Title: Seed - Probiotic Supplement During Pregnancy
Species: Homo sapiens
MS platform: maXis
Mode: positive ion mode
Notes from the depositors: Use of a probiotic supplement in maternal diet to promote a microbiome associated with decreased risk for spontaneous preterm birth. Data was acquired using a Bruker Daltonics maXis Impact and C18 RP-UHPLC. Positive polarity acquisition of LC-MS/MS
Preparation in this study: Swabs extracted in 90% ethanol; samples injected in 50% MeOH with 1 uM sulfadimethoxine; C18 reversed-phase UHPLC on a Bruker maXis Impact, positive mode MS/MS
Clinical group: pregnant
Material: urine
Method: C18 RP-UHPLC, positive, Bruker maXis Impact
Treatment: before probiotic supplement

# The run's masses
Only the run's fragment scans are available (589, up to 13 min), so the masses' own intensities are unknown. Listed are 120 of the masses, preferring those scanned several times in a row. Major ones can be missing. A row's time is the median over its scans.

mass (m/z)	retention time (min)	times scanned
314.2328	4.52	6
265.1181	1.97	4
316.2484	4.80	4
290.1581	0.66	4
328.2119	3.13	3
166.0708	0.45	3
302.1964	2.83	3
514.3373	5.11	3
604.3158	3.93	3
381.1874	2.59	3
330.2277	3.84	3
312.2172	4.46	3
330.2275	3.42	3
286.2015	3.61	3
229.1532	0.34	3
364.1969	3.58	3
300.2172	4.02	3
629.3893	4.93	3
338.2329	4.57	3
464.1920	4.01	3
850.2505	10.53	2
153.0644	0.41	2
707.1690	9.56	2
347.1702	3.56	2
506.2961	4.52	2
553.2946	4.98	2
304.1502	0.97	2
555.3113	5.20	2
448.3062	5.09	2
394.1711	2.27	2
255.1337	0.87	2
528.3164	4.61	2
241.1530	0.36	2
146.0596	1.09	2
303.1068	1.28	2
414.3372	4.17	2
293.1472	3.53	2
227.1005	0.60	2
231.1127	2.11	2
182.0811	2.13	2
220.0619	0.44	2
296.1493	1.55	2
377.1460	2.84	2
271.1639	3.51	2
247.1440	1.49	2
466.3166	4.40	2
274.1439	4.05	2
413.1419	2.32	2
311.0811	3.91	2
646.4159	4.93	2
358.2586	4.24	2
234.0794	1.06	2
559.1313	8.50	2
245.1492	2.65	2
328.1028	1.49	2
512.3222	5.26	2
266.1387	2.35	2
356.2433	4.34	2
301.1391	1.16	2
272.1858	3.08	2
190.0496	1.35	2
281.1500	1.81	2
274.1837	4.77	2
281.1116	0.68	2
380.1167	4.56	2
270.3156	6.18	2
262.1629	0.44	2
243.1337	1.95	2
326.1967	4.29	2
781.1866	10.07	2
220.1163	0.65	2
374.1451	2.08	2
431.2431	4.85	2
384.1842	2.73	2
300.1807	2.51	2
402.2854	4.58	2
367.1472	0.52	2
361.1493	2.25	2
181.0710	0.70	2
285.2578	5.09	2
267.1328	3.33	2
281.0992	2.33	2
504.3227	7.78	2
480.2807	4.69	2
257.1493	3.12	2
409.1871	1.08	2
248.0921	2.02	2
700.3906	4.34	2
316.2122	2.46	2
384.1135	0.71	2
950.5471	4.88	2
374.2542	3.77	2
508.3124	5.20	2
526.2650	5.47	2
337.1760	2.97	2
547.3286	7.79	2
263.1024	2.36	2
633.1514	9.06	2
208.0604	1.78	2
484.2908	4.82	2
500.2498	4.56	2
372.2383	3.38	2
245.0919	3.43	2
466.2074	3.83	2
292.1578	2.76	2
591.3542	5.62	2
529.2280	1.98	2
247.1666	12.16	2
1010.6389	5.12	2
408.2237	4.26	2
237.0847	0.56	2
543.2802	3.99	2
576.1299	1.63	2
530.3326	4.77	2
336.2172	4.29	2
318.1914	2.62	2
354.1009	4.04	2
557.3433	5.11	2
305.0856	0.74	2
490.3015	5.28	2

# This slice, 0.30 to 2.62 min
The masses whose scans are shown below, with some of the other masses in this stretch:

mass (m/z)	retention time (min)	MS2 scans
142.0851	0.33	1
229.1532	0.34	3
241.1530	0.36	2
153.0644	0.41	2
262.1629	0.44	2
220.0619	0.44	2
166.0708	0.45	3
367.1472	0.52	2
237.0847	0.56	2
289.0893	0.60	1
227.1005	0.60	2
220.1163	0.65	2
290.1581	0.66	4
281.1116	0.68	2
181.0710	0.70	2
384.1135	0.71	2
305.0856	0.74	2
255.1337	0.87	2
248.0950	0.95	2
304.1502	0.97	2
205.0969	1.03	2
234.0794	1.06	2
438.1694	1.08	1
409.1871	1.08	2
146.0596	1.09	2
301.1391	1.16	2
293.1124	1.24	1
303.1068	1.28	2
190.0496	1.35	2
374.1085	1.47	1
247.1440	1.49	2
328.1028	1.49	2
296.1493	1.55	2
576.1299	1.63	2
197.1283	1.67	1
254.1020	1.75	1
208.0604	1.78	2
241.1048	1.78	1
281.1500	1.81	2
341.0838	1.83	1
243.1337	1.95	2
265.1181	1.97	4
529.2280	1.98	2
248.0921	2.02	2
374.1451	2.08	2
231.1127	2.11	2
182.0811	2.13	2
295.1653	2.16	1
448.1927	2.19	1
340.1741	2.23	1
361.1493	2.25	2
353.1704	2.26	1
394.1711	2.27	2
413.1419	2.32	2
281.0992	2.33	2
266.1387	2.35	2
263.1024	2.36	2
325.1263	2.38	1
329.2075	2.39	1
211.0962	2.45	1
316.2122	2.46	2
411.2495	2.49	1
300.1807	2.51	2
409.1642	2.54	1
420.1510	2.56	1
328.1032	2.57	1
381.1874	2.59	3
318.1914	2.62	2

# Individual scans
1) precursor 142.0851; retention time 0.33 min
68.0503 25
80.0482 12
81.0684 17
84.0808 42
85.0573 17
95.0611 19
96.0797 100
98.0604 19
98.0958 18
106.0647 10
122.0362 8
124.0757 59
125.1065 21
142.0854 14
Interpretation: Losses from the precursor: 2 H2O to 106.0647, CO2 to 98.0958, CH2O2 to 96.0797. By mass alone: 124.0757 C7H10NO+, 98.0958 C6H12N+, 98.0604 C5H8NO+, 96.0797 C6H10N+, 95.0611 C5H7N2+, 84.0808 C5H10N+.

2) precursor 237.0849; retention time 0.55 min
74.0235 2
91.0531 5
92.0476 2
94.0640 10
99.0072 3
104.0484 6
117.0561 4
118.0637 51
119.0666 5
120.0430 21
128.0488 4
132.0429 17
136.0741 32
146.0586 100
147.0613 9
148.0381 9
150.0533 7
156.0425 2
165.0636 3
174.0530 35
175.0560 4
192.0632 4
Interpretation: By mass alone: 104.0484 C7H6N+, 94.0640 C6H8N+.

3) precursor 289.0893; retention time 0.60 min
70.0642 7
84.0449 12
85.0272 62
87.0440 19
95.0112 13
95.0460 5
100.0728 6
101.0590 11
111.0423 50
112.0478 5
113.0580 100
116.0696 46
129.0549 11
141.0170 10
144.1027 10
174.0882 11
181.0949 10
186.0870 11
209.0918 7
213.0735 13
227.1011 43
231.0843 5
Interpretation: Losses from the precursor: C6H8O6 to 113.0580. By mass alone: 129.0549 C6H9O3+, 116.0696 C5H10NO2+, 87.0440 C4H7O2+, 84.0449 C4H6NO+, 70.0642 C4H8N+.

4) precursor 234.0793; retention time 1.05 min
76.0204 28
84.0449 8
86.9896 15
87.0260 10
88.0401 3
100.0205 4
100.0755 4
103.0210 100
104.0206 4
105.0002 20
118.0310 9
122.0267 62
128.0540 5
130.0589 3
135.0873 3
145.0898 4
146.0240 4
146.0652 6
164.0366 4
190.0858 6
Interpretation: C9H16NO4S+; most likely C9H15NO4S as [M+H]+. No structure assigned. (p = 0.87). Class: Carboxylic acids and derivatives.
Assigned peaks: 76.0204: C2H6NS+; 84.0449: C4H6NO+; 86.9896: C3H3OS+; 87.0260: C4H7S+; 100.0755: C5H10NO+; 103.0210: C4H7OS+; 105.0002: C3H5O2S+; 118.0310: C4H8NOS+; 122.0267: C3H8NO2S+; 164.0366: C5H10NO3S+ (C4H6O lost)
Candidates for C9H15NO4S [M+H]+, with the chance of each: 2-acetamido-3-(3-oxobutylsulfanyl)propanoic acid, CC(=O)CCSCC(NC(C)=O)C(=O)O, p=27%; CC(=O)NC(CSC(C)CC=O)C(=O)O (in silico), p=4%; other, p=69%

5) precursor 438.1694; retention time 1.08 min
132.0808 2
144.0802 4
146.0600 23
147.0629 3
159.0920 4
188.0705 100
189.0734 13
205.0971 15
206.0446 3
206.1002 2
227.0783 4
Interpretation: C20H28N3O6S+; most likely C20H27N3O6S as [M+H]+. No structure assigned. (p = 0.79). Class: Carboxylic acids and derivatives.
Assigned peaks: 144.0802: C10H10N+; 146.0600: C9H8NO+; 159.0920: C10H11N2+; 188.0705: C11H10NO2+; 205.0971: C11H13N2O2+

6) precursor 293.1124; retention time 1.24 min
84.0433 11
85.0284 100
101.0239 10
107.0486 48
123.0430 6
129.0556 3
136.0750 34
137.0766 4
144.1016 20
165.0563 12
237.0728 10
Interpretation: Tentative formulas, best first: C14H17N2O5+ 0.70. If right, neutral C14H16N2O5, [M+H]+. Under C14H17N2O5+: fragments: 136.0750 C8H10NO+, 123.0430 C7H7O2+, 107.0486 C7H7O+, 101.0239 C4H5O3+, 85.0284 C4H5O2+, 84.0433 C4H6NO+.

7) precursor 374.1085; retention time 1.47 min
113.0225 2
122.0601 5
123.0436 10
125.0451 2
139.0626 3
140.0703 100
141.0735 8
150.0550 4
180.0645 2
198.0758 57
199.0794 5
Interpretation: Tentative formulas, best first: C16H24NO5S2+ 0.13. Losses from the precursor: C6H8O6 to 198.0758.

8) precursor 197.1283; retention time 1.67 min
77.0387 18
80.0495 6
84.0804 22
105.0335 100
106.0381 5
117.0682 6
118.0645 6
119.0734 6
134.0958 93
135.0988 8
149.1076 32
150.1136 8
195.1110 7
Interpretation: [M+H]+ of C10H16N2O2; best candidate, uncertain: alpha-Amino-1H-pyrrole-1-hexanoic acid, NC(CCCCn1cccc1)C(=O)O. (p = 0.52). Class: Carboxylic acids and derivatives.
Assigned peaks: 77.0387: C6H5+; 80.0495: C5H6N+; 84.0804: C5H10N+; 105.0335: C7H5O+; 118.0645: C8H8N+; 134.0958: C9H12N+ (CH5NO2 lost); 149.1076: C9H13N2+ (CH4O2 lost)
Candidates for C10H16N2O2 [M+H]+, with the chance of each: alpha-Amino-1H-pyrrole-1-hexanoic acid, NC(CCCCn1cccc1)C(=O)O, p=52%; 2-amino-6-(1H-pyrrol-2-yl)hexanoic acid, NC(CCCCc1ccc[nH]1)C(=O)O, p=5%; other, p=43%

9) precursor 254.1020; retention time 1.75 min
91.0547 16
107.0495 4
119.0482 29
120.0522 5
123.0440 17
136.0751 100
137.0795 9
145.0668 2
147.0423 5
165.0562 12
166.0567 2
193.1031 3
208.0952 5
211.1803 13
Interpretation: [M+H]+ of C12H15NO5; best candidate, uncertain: N-Lactoyl-tyrosine (N-Lac-Tyr), CC(O)C(=O)NC(Cc1ccc(O)cc1)C(=O)O. (p = 0.66). Class: Carboxylic acids and derivatives.
Assigned peaks: 91.0547: C7H7+; 119.0482: C8H7O+; 123.0440: C7H7O2+; 136.0751: C8H10NO+; 165.0562: C12H7N+•; 208.0952: C11H14NO3+ (CH2O2 lost)
Candidates for C12H15NO5 [M+H]+, with the chance of each: N-Lactoyl-tyrosine (N-Lac-Tyr), CC(O)C(=O)NC(Cc1ccc(O)cc1)C(=O)O, p=66%; other, p=34%

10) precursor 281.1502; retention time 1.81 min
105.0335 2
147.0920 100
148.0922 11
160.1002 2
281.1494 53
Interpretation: Tentative formulas, best first: C14H21N2O4+ 0.17.

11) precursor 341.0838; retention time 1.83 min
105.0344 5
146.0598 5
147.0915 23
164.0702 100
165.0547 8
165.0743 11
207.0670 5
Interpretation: Composition C13H18NaO9+; not identified further. This ion alone may not settle the call. Some main peaks are unassigned, so the spectrum may be mixed.

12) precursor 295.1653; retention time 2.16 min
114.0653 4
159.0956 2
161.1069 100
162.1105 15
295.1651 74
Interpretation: Best ion formula, uncertain: C15H23N2O4+. (p = 0.57).
Assigned peaks: 161.1069: C10H13N2+; 295.1651: precursor

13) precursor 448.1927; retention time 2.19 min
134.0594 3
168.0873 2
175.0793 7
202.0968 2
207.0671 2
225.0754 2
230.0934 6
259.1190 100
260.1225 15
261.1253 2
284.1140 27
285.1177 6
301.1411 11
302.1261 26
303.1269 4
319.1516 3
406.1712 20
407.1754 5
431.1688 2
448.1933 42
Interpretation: [M+H]+ of C19H25N7O6; best candidate, uncertain: NC1=NC2NCC(CNc3ccc(C(=O)NC(CCC(=O)O)C(=O)O)cc3)NC2C(=O)N1. (p = 0.57).
Assigned peaks: 259.1190: C13H15N4O2+; 284.1140: C14H14N5O2+; 406.1712: C18H24N5O6+ (CH2N2 lost); 448.1933: precursor
Candidates for C19H25N7O6 [M+H]+, with the chance of each: NC1=NC2NCC(CNc3ccc(C(=O)NC(CCC(=O)O)C(=O)O)cc3)NC2C(=O)N1, p=57%; other, p=43%

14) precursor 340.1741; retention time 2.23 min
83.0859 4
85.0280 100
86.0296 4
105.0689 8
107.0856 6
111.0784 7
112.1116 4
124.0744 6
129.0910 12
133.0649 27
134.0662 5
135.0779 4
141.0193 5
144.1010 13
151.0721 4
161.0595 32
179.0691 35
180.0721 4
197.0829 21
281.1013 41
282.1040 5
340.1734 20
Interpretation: A weak lead: CAR 10:4;O2, C17H25NO6, [M+H]+. (p = 0.50).
Assigned peaks: 83.0859: C6H11+; 85.0280: C4H5O2+; 105.0689: C8H9+; 107.0856: C8H11+; 129.0910: C7H13O2+; 133.0649: C9H9O+; 144.1010: C7H14NO2+; 161.0595: C10H9O2+; 179.0691: C10H11O3+; 281.1013: C14H17O6+ (C3H9N lost); 340.1734: precursor

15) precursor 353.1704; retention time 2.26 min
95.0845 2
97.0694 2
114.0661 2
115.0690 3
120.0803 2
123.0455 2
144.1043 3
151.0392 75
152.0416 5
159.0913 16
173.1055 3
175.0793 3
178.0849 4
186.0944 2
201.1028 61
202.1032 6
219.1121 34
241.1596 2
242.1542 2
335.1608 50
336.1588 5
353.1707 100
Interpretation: C17H25N2O6+; most likely C17H24N2O6 as [M+H]+. No structure assigned. (p = 0.90).
Assigned peaks: 151.0392: C8H7O3+; 159.0913: C10H11N2+; 178.0849: C10H12NO2+; 201.1028: C12H13N2O+; 219.1121: C12H15N2O2+; 335.1608: C17H23N2O5+ (H2O lost); 353.1707: precursor

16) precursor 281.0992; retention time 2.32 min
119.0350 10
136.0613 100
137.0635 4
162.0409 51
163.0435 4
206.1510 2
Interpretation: [M+H]+ of C10H12N6O4; best candidate, uncertain: 3-hydroxy-2-(7H-purin-6-ylcarbamoylamino)butanoic acid, CC(O)C(NC(=O)Nc1ncnc2nc[nH]c12)C(=O)O. (p = 0.65).
Assigned peaks: 119.0350: C5H3N4+; 136.0613: C5H6N5+; 162.0409: C6H4N5O+
Candidates for C10H12N6O4 [M+H]+, with the chance of each: 3-hydroxy-2-(7H-purin-6-ylcarbamoylamino)butanoic acid, CC(O)C(NC(=O)Nc1ncnc2nc[nH]c12)C(=O)O, p=65%; other, p=35%

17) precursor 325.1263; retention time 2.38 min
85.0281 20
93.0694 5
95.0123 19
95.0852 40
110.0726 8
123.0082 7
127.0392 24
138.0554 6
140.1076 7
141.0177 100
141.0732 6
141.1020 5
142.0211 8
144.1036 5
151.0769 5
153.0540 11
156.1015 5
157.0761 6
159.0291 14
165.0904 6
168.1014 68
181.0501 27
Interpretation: By mass alone: 141.1020 C7H13N2O+, 138.0554 C7H8NO2+, 127.0392 C6H7O3+, 95.0852 C7H11+, 95.0123 C5H3O2+, 93.0694 C7H9+, 85.0281 C4H5O2+.

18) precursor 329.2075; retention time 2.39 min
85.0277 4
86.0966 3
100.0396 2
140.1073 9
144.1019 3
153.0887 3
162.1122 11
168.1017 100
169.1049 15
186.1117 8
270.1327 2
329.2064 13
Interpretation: C16H29N2O5+; most likely C16H28N2O5 as [M+H]+. No structure assigned. (p = 0.81).
Assigned peaks: 140.1073: C8H14NO+; 162.1122: C7H16NO3+; 168.1017: C9H14NO2+; 186.1117: C9H16NO3+; 329.2064: precursor
Candidates for C16H28N2O5 [M+H]+, with the chance of each: C[N+](C)(C)CC(CC(=O)[O-])OC(=O)CCC(=O)N1CCCCC1 (in silico), p=18%; other, p=82%

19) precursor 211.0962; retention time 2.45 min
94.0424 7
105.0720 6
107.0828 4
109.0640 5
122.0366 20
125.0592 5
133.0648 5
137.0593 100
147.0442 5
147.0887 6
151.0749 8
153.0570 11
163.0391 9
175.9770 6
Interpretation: C11H15O4+; most likely C11H14O4 as [M+H]+. No structure assigned. (p = 0.83).
Assigned peaks: 109.0640: C7H9O+; 122.0366: C7H6O2+•; 125.0592: C7H9O2+ (C4H6O2 lost); 133.0648: C9H9O+ (C2H6O3 lost); 137.0593: C8H9O2+ (C3H6O2 lost); 147.0442: C9H7O2+; 151.0749: C9H11O2+ (C2H4O2 lost); 163.0391: C9H7O3+
Candidates for C11H14O4 [M+H]+, with the chance of each: COC(=O)CCc1ccc(O)c(OC)c1, p=49%; other, p=51%

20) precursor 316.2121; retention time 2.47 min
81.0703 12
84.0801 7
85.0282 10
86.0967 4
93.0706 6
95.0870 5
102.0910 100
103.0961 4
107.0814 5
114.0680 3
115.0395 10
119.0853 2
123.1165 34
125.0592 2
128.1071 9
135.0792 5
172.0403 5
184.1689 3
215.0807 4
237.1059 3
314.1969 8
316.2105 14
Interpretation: C16H30NO5+; most likely C16H29NO5 as [M+H]+. No structure assigned. (p = 0.88).
Assigned peaks: 81.0703: C6H9+; 84.0801: C5H10N+; 85.0282: C4H5O2+; 93.0706: C7H9+; 102.0910: C5H12NO+; 115.0395: C5H7O3+; 123.1165: C9H15+; 128.1071: C7H14NO+; 135.0792: C9H11O+; 316.2105: precursor
Candidates for C16H29NO5 [M+H]+, with the chance of each: COC(=O)CCC(=O)OCCN1C(C)(C)CC(O)CC1(C)C, p=11%; CC1(C)CC(OC(=O)CCCC(=O)O)CC(C)(C)N1CCO (in silico), p=3%; COC(=O)CCC(=O)OC1CC(C)(C)N(CCO)C(C)(C)C1 (in silico), p=3%; other, p=83%

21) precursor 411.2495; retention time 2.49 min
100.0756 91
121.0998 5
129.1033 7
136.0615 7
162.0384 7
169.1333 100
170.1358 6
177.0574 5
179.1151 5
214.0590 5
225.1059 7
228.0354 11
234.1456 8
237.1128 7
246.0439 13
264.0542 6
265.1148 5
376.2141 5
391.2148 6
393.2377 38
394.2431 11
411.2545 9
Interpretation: Best ion formula, uncertain: C21H35N2O6+. (p = 0.53).
Assigned peaks: 100.0756: C5H10NO+; 162.0384: C5H8NO5+; 169.1333: C9H17N2O+; 237.1128: C13H17O4+; 393.2377: C21H33N2O5+ (H2O lost)

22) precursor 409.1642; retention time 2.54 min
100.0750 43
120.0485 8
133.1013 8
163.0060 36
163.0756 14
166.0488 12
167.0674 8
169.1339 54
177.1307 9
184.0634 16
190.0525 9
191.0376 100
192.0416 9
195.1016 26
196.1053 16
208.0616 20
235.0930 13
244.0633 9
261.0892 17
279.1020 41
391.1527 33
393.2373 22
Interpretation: C16H29N2O8S+; most likely C16H28N2O8S as [M+H]+. No structure assigned. (p = 0.89).
Assigned peaks: 100.0750: C5H10NO+; 120.0485: C4H10NOS+; 133.1013: C10H13+; 163.0060: C5H7O4S+; 163.0756: C10H11O2+; 166.0488: C8H8NO3+; 169.1339: C9H17N2O+; 177.1307: C9H21OS+; 184.0634: C5H14NO4S+; 190.0525: C7H12NO3S+; 191.0376: C7H11O4S+; 195.1016: C11H15O3+; 208.0616: C13H8N2O+•; 235.0930: C8H15N2O6+; 244.0633: C10H14NO4S+; 261.0892: C10H17N2O4S+; 391.1527: C16H27N2O7S+ (H2O lost)

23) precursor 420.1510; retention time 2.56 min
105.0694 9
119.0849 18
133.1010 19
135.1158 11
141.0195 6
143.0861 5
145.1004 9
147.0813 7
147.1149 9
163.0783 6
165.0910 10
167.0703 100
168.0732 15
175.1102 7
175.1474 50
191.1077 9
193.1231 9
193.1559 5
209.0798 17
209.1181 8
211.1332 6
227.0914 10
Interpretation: By mass alone: 145.1004 C11H13+, 135.1158 C10H15+, 133.1010 C10H13+, 119.0849 C9H11+, 105.0694 C8H9+.

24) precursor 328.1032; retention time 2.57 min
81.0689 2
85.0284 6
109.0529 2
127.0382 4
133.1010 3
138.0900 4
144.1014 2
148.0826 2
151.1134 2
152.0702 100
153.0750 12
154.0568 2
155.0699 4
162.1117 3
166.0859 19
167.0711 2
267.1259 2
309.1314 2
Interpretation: [M+H]+ of C14H17NO8; probably Acetaminophen glucuronide, CC(=O)Nc1ccc(OC2OC(C(=O)O)C(O)C(O)C2O)cc1 or a near isomer. (p = 0.73).
Assigned peaks: 85.0284: C4H5O2+; 127.0382: C6H7O3+; 152.0702: C8H10NO2+; 166.0859: C9H12NO2+

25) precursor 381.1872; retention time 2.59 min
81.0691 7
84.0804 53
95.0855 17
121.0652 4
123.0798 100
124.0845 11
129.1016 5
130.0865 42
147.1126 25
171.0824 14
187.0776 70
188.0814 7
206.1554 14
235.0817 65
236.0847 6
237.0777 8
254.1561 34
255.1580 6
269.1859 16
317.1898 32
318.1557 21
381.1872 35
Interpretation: Tentative formulas, best first: C16H33N2O4S2+ 0.18. By mass alone: 147.1126 C6H15N2O2+, 130.0865 C6H12NO2+, 95.0855 C7H11+, 84.0804 C5H10N+, 81.0691 C6H9+.

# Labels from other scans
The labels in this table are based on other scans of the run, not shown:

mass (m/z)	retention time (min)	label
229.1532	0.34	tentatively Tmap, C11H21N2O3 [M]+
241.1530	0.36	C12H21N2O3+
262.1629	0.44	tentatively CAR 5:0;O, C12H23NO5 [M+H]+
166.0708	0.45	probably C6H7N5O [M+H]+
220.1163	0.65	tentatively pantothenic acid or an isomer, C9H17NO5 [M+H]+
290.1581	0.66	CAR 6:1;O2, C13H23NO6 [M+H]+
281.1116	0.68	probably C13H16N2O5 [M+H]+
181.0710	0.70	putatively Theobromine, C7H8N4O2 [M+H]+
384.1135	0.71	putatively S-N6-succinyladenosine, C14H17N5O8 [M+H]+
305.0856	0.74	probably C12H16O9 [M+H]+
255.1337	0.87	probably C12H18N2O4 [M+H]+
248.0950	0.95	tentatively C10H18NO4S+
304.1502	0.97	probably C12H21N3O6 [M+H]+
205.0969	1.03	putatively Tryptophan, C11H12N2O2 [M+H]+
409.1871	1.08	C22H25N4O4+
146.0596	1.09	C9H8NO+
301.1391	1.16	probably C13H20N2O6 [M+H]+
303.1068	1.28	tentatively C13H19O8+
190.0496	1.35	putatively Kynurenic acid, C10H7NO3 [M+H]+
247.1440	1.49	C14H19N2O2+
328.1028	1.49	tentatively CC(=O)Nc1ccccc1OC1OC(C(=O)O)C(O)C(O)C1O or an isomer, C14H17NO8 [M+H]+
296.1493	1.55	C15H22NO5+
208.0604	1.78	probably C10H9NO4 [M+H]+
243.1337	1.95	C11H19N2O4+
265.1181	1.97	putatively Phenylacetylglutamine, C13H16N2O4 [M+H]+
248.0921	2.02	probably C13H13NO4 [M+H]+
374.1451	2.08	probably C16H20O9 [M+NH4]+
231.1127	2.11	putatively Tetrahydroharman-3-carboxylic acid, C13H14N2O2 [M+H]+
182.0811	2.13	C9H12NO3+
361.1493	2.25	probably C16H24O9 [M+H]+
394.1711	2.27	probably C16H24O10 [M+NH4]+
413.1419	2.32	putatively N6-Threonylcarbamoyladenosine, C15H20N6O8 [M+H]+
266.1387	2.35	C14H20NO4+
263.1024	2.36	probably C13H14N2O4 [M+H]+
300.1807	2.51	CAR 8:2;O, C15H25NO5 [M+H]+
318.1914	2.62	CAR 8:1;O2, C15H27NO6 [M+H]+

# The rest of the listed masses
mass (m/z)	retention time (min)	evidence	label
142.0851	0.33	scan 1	not assigned
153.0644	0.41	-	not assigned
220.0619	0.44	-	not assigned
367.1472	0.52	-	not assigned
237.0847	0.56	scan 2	not assigned
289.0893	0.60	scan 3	not assigned
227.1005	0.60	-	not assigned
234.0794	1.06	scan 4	probably C9H15NO4S [M+H]+
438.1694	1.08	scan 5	probably C20H27N3O6S [M+H]+
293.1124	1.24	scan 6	not assigned
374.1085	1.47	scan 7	not assigned
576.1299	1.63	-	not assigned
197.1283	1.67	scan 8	tentatively alpha-Amino-1H-pyrrole-1-hexanoic acid, C10H16N2O2 [M+H]+
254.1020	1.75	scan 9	tentatively N-Lactoyl-tyrosine (N-Lac-Tyr), C12H15NO5 [M+H]+
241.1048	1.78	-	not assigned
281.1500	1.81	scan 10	not assigned
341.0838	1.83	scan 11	probably C13H18NaO9+ (the spectrum may be mixed)
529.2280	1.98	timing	probably [2M+H]+ of the molecule that gives 265.1181 (putatively Phenylacetylglutamine)
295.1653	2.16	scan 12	tentatively C15H23N2O4+
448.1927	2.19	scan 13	tentatively NC1=NC2NCC(CNc3ccc(C(=O)NC(CCC(=O)O)C(=O)O)cc3)NC2C(=O)N1, C19H25N7O6 [M+H]+
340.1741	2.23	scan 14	tentatively CAR 10:4;O2, C17H25NO6 [M+H]+
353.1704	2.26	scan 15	probably C17H24N2O6 [M+H]+
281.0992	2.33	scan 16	tentatively 3-hydroxy-2-(7H-purin-6-ylcarbamoylamino)butanoic acid, C10H12N6O4 [M+H]+
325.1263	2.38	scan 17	not assigned
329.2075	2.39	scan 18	probably C16H28N2O5 [M+H]+
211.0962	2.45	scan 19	probably C11H14O4 [M+H]+
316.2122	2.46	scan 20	probably C16H29NO5 [M+H]+
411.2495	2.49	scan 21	tentatively C21H35N2O6+
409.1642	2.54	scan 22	probably C16H28N2O8S [M+H]+
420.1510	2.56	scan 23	not assigned
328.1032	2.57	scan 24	likely Acetaminophen glucuronide or an isomer, C14H17NO8 [M+H]+
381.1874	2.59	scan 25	not assigned

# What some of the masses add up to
- At 1.97 min, 2 masses probably come from one molecule, putatively Phenylacetylglutamine (C13H16N2O4): 265.1181 [M+H]+ and 529.2280 [2M+H]+.